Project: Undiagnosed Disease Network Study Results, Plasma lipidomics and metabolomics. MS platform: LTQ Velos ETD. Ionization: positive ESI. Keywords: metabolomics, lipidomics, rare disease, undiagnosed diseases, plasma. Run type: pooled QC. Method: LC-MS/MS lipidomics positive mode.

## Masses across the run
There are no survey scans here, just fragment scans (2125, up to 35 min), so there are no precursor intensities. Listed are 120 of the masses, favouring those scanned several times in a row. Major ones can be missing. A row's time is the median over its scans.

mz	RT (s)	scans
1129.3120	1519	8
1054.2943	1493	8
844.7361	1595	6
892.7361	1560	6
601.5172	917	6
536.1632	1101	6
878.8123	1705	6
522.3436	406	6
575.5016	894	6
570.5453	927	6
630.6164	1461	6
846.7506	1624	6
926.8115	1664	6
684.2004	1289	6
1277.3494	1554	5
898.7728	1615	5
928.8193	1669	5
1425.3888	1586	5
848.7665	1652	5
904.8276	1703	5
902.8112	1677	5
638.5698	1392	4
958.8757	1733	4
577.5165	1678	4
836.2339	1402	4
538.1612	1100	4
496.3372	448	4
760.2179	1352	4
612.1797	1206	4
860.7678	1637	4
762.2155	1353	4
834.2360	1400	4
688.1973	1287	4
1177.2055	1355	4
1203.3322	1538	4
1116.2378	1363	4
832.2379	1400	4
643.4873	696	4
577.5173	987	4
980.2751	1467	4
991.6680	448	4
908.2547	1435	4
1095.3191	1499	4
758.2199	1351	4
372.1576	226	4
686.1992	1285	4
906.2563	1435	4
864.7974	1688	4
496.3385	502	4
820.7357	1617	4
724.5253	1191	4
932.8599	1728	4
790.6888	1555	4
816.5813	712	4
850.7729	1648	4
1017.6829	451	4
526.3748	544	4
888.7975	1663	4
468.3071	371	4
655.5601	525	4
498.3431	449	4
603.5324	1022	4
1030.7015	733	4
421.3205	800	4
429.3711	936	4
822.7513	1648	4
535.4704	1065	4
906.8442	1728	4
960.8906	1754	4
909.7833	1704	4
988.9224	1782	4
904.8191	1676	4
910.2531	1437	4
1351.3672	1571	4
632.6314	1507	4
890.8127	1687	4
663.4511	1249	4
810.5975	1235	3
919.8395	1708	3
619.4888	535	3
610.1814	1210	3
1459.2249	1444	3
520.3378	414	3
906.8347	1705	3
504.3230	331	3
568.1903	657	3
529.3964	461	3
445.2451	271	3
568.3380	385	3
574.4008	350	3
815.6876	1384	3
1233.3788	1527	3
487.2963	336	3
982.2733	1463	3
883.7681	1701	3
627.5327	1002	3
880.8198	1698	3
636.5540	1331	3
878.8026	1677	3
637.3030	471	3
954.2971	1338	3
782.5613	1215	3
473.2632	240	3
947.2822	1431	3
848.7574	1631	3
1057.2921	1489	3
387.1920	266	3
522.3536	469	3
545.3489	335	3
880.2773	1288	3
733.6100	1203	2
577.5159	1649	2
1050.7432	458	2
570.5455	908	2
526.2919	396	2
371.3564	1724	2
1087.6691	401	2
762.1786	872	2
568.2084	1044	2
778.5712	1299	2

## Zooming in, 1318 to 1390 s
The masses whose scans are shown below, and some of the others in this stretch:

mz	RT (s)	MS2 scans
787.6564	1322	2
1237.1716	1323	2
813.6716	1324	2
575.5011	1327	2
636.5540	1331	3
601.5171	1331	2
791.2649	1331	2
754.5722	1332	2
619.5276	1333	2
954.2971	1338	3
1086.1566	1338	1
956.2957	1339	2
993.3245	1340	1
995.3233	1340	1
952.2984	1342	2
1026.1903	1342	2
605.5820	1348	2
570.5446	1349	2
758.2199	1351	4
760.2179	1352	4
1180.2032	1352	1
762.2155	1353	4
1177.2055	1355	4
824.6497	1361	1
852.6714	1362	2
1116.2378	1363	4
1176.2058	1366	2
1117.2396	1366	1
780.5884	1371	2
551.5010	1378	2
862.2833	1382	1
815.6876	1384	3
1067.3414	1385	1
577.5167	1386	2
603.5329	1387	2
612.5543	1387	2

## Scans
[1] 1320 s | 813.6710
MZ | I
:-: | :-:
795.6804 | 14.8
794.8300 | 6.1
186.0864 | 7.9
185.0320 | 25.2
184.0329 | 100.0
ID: Tentative composition C47H92N2O6P+. The selected precursor is its M+2 isotope peak.

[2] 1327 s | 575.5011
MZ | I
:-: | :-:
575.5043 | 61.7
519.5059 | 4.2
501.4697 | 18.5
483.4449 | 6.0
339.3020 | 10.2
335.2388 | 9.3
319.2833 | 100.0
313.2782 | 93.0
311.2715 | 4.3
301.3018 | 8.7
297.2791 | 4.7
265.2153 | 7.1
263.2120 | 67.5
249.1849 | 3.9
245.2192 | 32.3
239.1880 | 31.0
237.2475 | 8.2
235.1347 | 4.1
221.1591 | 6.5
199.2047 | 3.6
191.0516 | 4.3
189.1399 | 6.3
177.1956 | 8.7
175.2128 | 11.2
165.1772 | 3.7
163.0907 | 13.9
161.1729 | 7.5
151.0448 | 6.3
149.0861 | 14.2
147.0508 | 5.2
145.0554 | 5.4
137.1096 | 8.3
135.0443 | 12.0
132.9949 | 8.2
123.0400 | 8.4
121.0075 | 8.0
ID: Composition C37H67O4+; not identified further. A better scan would help confirm this. Some main peaks are unassigned, so the spectrum may be mixed.

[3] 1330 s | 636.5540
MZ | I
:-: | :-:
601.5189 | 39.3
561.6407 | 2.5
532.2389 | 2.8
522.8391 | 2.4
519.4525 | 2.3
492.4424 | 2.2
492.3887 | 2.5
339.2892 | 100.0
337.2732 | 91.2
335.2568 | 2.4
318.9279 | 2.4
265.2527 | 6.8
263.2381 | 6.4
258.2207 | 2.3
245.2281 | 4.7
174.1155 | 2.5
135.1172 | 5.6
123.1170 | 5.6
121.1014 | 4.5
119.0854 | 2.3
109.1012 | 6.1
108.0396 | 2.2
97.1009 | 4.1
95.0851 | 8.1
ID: Lipid: DG 18:1_18:2 (C39H70O5, [M+NH4]+). Double-bond positions are not determined.
Assigned peaks:
601.5189 C39H69O4+ loss of H2O + NH3
339.2892 C21H39O3+
337.2732 C21H37O3+
265.2527 C18H33O+
263.2381 C18H31O+
135.1172 C10H15+
123.1170 C9H15+
121.1014 C9H13+
109.1012 C8H13+
97.1009 C7H13+
95.0851 C7H11+

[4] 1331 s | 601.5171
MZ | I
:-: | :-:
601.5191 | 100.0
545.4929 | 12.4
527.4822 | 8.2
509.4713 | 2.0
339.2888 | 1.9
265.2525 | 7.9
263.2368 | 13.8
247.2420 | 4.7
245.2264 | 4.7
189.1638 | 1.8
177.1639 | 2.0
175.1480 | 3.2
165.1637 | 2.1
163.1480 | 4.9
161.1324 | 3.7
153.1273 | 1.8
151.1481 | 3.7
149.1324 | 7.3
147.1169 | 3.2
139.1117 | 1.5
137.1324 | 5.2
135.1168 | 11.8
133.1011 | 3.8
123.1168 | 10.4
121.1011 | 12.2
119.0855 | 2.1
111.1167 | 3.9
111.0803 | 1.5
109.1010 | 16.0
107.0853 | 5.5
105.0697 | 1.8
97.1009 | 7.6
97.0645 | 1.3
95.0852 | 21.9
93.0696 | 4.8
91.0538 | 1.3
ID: Comes out with scan 3, and together they fit one molecule, C39H70O5, as [M+NH4]+ there and [M+H-H2O]+ here. The ion is then C39H69O4+.
Assigned peaks:
601.5191 C39H69O4+ (precursor)
545.4929 C36H65O3+ loss of C3H4O
527.4822 C36H63O2+ loss of C3H6O2
509.4713 C36H61O+ loss of C3H8O3
339.2888 C21H39O3+
265.2525 C18H33O+
263.2368 C18H31O+
247.2420 C18H31+
245.2264 C18H29+
189.1638 C14H21+
177.1639 C13H21+
175.1480 C13H19+
165.1637 C12H21+
163.1480 C12H19+
161.1324 C12H17+
153.1273 C10H17O+
151.1481 C11H19+
149.1324 C11H17+
147.1169 C11H15+
139.1117 C9H15O+
137.1324 C10H17+
135.1168 C10H15+
133.1011 C10H13+
123.1168 C9H15+
121.1011 C9H13+
119.0855 C9H11+
111.1167 C8H15+
111.0803 C7H11O+
109.1010 C8H13+
107.0853 C8H11+
105.0697 C8H9+
97.1009 C7H13+
97.0645 C6H9O+
95.0852 C7H11+
93.0696 C7H9+
91.0538 C7H7+

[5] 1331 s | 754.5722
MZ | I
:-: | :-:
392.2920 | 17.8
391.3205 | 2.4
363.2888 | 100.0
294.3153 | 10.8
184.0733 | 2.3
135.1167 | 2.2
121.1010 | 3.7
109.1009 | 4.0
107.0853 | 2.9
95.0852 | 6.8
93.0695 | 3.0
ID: Composition C43H81NO7P+; not identified further. (p = 1.00).
Assigned peaks:
363.2888 C23H39O3+
294.3153 C20H40N+
95.0852 C7H11+

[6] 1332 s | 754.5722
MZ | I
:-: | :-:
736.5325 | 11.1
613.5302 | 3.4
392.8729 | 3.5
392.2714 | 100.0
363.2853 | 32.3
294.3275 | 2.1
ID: Tentative composition C43H81NO7P+. A better scan would help confirm this. (p = 0.61)

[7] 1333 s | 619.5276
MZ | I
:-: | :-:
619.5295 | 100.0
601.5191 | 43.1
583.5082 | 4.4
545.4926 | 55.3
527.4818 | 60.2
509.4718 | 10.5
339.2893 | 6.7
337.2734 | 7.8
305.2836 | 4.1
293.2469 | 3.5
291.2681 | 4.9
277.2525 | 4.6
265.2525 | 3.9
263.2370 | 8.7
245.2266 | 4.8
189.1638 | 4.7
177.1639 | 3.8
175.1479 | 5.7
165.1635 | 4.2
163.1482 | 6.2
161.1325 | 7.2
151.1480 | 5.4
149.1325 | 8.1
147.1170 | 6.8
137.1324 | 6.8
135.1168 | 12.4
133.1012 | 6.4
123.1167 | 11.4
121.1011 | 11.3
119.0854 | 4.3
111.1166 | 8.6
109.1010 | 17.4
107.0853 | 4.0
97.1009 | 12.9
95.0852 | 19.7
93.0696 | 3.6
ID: Elutes with scan 3, and the two masses fit one molecule, C39H70O5, as [M+NH4]+ there and [M+H]+ here. The ion is then C39H71O5+.
Assigned peaks:
619.5295 C39H71O5+ (precursor)
601.5191 C39H69O4+ loss of H2O
583.5082 C39H67O3+ loss of 2 H2O
545.4926 C36H65O3+ loss of C3H6O2
527.4818 C36H63O2+ loss of C3H8O3
509.4718 C36H61O+
339.2893 C21H39O3+
337.2734 C21H37O3+
305.2836 C21H37O+
293.2469 C19H33O2+
291.2681 C20H35O+
277.2525 C19H33O+
265.2525 C18H33O+
263.2370 C18H31O+
245.2266 C18H29+
189.1638 C14H21+
177.1639 C13H21+
175.1479 C13H19+
165.1635 C12H21+
163.1482 C12H19+
161.1325 C12H17+
151.1480 C11H19+
149.1325 C11H17+
147.1170 C11H15+
137.1324 C10H17+
135.1168 C10H15+
133.1012 C10H13+
123.1167 C9H15+
121.1011 C9H13+
119.0854 C9H11+
111.1166 C8H15+
109.1010 C8H13+
107.0853 C8H11+
97.1009 C7H13+
95.0852 C7H11+
93.0696 C7H9+

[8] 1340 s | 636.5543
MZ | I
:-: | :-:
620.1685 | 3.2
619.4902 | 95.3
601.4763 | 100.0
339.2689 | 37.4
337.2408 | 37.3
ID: Tentative composition C39H74NO5+. A better scan would help confirm this. Some main peaks are unassigned, so the spectrum may be mixed.

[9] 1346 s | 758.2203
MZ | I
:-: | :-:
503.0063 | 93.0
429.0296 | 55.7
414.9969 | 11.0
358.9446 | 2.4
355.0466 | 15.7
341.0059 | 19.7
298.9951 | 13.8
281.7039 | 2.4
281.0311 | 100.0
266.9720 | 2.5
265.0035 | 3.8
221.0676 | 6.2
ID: Likely siloxane background ion. A better scan would help confirm this. (p = 0.93)

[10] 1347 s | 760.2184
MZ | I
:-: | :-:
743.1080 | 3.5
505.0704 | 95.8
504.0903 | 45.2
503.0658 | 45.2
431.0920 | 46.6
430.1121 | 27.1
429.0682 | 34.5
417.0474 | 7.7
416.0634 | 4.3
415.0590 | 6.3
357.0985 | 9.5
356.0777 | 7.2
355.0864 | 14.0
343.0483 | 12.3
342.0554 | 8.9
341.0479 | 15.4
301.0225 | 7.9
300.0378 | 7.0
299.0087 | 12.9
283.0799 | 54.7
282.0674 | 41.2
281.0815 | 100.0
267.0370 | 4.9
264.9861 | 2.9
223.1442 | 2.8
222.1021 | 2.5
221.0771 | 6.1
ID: Likely siloxane background ion. A better scan would help confirm this. (p = 0.93)

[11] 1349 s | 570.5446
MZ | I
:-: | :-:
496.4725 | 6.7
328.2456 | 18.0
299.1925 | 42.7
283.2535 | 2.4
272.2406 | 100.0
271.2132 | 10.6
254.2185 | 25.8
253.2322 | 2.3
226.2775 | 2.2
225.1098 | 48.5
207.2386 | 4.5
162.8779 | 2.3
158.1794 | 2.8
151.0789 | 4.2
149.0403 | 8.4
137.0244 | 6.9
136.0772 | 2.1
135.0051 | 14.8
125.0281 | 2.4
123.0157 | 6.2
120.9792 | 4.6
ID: Tentative composition C35H72NO4+. A better scan would help confirm this. Some main peaks are unassigned, so the spectrum may be mixed.

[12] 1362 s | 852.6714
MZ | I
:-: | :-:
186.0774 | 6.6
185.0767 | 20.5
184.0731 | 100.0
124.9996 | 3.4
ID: Tentatively the lipid PC O-42:5 (C50H92NO7P, [M+H]+). The selected precursor is its M+2 isotope peak. (p = 0.61)

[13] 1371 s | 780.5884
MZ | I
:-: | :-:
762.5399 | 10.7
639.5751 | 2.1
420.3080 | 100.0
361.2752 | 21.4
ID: Tentative composition C45H83NO7P+.

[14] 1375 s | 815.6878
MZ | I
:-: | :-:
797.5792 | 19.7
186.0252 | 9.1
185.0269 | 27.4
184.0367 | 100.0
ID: Tentatively the lipid SM 42:2;O2 (C47H93N2O6P, [M+H]+). The selected precursor is its M+2 isotope peak. (p = 0.51)

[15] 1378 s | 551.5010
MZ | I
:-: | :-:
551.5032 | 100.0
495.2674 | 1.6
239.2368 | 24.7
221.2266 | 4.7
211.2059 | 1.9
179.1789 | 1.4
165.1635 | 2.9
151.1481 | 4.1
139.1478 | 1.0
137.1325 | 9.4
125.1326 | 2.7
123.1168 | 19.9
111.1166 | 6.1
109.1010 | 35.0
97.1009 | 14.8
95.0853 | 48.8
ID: Composition C35H67O4+; not identified further. (p = 1.00). Likely class: Glycerolipids.
Assigned peaks:
551.5032 C35H67O4+ (precursor)
239.2368 C16H31O+
221.2266 C16H29+
165.1635 C12H21+
151.1481 C11H19+
137.1325 C10H17+
125.1326 C9H17+
123.1168 C9H15+
111.1166 C8H15+
109.1010 C8H13+
97.1009 C7H13+
95.0853 C7H11+

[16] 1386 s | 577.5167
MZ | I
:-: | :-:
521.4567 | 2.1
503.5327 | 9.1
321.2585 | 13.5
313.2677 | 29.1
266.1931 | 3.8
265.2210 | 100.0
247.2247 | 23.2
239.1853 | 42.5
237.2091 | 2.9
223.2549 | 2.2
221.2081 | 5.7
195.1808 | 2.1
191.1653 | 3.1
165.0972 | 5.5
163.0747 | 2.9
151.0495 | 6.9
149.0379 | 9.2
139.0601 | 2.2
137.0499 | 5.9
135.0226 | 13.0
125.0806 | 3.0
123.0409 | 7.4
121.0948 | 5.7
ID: Tentative composition C37H69O4+. Some main peaks are unassigned, so the spectrum may be mixed.

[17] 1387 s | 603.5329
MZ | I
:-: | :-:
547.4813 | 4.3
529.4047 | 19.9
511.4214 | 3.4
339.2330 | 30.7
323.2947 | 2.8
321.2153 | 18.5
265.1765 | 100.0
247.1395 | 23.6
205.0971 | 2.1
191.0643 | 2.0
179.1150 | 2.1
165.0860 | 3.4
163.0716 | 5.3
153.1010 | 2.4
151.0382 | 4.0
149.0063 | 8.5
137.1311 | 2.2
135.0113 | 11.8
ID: Tentative composition C39H71O4+. Some main peaks are unassigned, so the spectrum may be mixed.

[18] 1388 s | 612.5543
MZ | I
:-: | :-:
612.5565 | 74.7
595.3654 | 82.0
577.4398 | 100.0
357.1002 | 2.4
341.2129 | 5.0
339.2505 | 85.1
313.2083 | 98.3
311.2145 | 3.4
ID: Composition C37H74NO5+; not identified further. A better scan would help confirm this. Some main peaks are unassigned, so the spectrum may be mixed.

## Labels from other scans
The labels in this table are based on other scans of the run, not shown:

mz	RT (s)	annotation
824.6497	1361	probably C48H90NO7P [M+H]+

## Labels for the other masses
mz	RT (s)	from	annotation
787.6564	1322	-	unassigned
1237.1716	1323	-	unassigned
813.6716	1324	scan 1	perhaps an isotope peak of C47H92N2O6P+
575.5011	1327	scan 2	probably C37H67O4+ (the spectrum may be mixed)
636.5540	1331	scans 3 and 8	DG 18:1_18:2, C39H70O5 [M+NH4]+
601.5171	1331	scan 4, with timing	probably [M+H-H2O]+ of the molecule that gives 636.5540 (DG 18:1_18:2)
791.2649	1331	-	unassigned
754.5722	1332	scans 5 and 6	C43H81NO7P+
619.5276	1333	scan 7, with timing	probably [M+H]+ of the molecule that gives 636.5540 (DG 18:1_18:2)
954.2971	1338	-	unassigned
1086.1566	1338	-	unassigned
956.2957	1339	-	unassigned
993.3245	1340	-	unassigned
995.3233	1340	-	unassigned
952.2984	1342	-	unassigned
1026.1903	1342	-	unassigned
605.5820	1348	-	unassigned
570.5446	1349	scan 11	tentatively C35H72NO4+ (the spectrum may be mixed)
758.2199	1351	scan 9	probably a siloxane background ion
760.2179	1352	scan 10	probably a siloxane background ion
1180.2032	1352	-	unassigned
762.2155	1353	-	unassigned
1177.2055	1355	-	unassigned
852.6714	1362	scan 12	perhaps an isotope peak of C50H93NO7P+
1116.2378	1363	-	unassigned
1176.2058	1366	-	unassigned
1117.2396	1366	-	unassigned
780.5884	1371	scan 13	tentatively C45H83NO7P+
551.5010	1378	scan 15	C35H67O4+
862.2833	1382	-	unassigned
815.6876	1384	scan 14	perhaps an isotope peak of C47H94N2O6P+
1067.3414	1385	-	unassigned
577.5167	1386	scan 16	tentatively C37H69O4+ (the spectrum may be mixed)
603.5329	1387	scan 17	tentatively C39H71O4+ (the spectrum may be mixed)
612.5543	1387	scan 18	probably C37H74NO5+ (the spectrum may be mixed)

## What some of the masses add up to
- At 1331 s, 3 masses probably come from one molecule, DG 18:1_18:2 (C39H70O5): 636.5540 [M+NH4]+, 619.5276 [M+H]+ and 601.5171 [M+H-H2O]+.